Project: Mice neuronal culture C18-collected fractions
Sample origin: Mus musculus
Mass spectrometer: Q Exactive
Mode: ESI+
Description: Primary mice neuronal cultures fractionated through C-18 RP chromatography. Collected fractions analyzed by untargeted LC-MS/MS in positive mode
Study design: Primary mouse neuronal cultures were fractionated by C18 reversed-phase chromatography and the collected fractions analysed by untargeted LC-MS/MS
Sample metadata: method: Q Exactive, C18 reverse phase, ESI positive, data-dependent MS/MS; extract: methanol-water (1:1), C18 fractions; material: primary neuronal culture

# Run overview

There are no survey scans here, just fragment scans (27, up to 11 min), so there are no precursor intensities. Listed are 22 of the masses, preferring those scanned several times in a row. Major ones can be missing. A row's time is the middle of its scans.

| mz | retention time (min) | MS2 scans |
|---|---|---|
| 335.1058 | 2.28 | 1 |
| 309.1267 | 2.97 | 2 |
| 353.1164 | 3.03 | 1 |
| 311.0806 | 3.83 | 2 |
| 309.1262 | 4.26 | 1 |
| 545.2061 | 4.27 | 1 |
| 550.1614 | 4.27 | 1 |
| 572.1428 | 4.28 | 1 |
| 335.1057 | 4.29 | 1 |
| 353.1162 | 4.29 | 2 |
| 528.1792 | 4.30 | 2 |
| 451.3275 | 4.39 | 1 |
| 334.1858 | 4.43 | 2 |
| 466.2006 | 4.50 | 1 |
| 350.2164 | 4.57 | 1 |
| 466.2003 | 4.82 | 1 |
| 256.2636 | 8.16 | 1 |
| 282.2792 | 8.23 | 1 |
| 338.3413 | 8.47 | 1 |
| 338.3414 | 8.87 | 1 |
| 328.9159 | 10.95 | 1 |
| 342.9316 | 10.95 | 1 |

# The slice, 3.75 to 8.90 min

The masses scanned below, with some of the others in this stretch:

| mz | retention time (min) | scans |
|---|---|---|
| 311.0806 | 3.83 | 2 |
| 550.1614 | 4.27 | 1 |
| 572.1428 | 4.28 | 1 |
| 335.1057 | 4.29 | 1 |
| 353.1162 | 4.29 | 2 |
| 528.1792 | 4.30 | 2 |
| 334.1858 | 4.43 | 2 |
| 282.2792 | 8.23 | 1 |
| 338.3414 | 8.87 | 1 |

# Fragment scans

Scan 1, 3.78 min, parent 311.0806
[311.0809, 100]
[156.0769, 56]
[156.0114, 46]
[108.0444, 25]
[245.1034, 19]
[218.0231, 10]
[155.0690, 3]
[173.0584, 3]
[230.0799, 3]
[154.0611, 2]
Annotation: Putatively Sulfadimethoxine (C12H14N4O4S, [M+H]+): COc1cc(NS(=O)(=O)c2ccc(N)cc2)nc(OC)n1 Ambiguous: Sulfadoxine (COc1ncnc(NS(=O)(=O)c2ccc(N)cc2)c1OC) fits too. Class: Benzenoids / Benzene and substituted derivatives.
Fragment ions:
108.0444 C6H6NO+
154.0611 C6H8N3O2+ (C6H7NO2S lost)
156.0114 C6H6NO2S+ (C6H9N3O2 lost)
156.0769 C6H10N3O2+ (C6H5NO2S lost)
218.0231 C6H8N3O4S+ (C6H7N lost)
245.1034 C12H13N4O2+ (H2O2S lost)
311.0809 C12H15N4O4S+ (precursor)

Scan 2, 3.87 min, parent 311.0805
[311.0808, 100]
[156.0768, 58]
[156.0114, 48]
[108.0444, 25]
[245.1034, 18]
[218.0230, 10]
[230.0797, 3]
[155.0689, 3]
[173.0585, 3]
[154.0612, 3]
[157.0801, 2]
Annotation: Level 2: Sulfadimethoxine | C12H14N4O4S | [M+H]+ | COc1cc(NS(=O)(=O)c2ccc(N)cc2)nc(OC)n1 Alternative with the same formula: Sulfadoxine (COc1ncnc(NS(=O)(=O)c2ccc(N)cc2)c1OC). Compound class: Benzene and substituted derivatives.
Fragment ions:
108.0444 C6H6NO+
154.0612 C6H8N3O2+ (C6H7NO2S lost)
156.0114 C6H6NO2S+ (C6H9N3O2 lost)
156.0768 C6H10N3O2+ (C6H5NO2S lost)
218.0230 C6H8N3O4S+ (C6H7N lost)
245.1034 C12H13N4O2+ (H2O2S lost)
311.0808 C12H15N4O4S+ (precursor)

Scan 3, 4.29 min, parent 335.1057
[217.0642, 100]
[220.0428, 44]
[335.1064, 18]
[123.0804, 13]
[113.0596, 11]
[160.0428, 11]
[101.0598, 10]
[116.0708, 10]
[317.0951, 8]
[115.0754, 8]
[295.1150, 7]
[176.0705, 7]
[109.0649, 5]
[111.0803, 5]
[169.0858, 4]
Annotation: Tentative: Penicillin G (C16H18N2O4S, [M+H]+), CC1(C)SC2C(N=C(O)Cc3ccccc3)C(=O)N2C1C(=O)O, or a close isomer. Compound class: Organic acids and derivatives / Carboxylic acids and derivatives.
Fragment ions:
116.0708 C5H10NO2+
160.0428 C6H10NO2S+ (C10H9NO2 lost)
176.0705 C10H10NO2+ (C6H9NO2S lost)
217.0642 C8H13N2O3S+ (C8H6O lost)
220.0428 C11H10NO2S+ (C5H9NO2 lost)
317.0951 C16H17N2O3S+ (H2O lost)
335.1064 C16H19N2O4S+ (precursor)

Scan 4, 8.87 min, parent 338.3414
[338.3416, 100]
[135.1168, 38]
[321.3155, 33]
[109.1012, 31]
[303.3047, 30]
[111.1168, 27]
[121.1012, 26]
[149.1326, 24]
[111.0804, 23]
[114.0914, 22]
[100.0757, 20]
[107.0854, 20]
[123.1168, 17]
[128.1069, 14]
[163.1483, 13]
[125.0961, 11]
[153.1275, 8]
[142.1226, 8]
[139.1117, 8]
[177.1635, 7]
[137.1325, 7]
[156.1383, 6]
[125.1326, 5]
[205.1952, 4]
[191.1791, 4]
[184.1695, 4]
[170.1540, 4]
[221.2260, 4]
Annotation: Tentative: FA 22:1 amide (C22H43NO, [M+H]+). The chain is known only by its carbons and double bonds. (fatty acid amide).
Fragment ions:
100.0757 C5H10NO+
107.0854 C8H11+
109.1012 C8H13+
111.1168 C8H15+
114.0914 C6H12NO+
121.1012 C9H13+
123.1168 C9H15+
125.0961 C8H13O+
128.1069 C7H14NO+
135.1168 C10H15+
137.1325 C10H17+
139.1117 C9H15O+ (C13H29N lost)
142.1226 C8H16NO+ (C14H28 lost)
149.1326 C11H17+
153.1275 C10H17O+ (C12H27N lost)
156.1383 C9H18NO+ (C13H26 lost)
163.1483 C12H19+
170.1540 C10H20NO+ (C12H24 lost)
177.1635 C13H21+
184.1695 C11H22NO+ (C11H22 lost)
303.3047 C22H39+ (H2O + NH3 lost)
321.3155 C22H41O+ (NH3 lost)
338.3416 C22H44NO+ (precursor)

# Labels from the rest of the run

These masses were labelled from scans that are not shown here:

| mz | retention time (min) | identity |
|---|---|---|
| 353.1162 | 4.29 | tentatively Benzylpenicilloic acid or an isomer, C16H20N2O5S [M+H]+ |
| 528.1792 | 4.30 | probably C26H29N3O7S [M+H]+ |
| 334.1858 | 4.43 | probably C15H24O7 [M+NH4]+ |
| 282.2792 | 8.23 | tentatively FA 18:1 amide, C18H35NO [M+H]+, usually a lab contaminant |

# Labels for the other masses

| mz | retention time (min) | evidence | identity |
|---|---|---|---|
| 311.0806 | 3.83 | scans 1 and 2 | putatively Sulfadimethoxine or an isomer, C12H14N4O4S [M+H]+, often an added standard |
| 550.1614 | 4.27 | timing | probably [M+Na]+ of the molecule that gives 528.1792 (C26H29N3O7S) |
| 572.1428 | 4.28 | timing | probably [M+2Na-H]+ of the molecule that gives 528.1792 (C26H29N3O7S) |
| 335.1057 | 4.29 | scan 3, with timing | tentatively Penicillin G or an isomer, C16H18N2O4S [M+H]+, though it may just be [M+H-H2O]+ of the molecule that gives 353.1162 (tentatively Benzylpenicilloic acid or an isomer) |
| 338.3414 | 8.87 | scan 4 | tentatively FA 22:1 amide or an isomer, C22H43NO [M+H]+, usually a lab contaminant |

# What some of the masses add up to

- At 4.30 min, 3 masses probably come from one molecule, C26H29N3O7S: 528.1792 [M+H]+, 550.1614 [M+Na]+ and 572.1428 [M+2Na-H]+.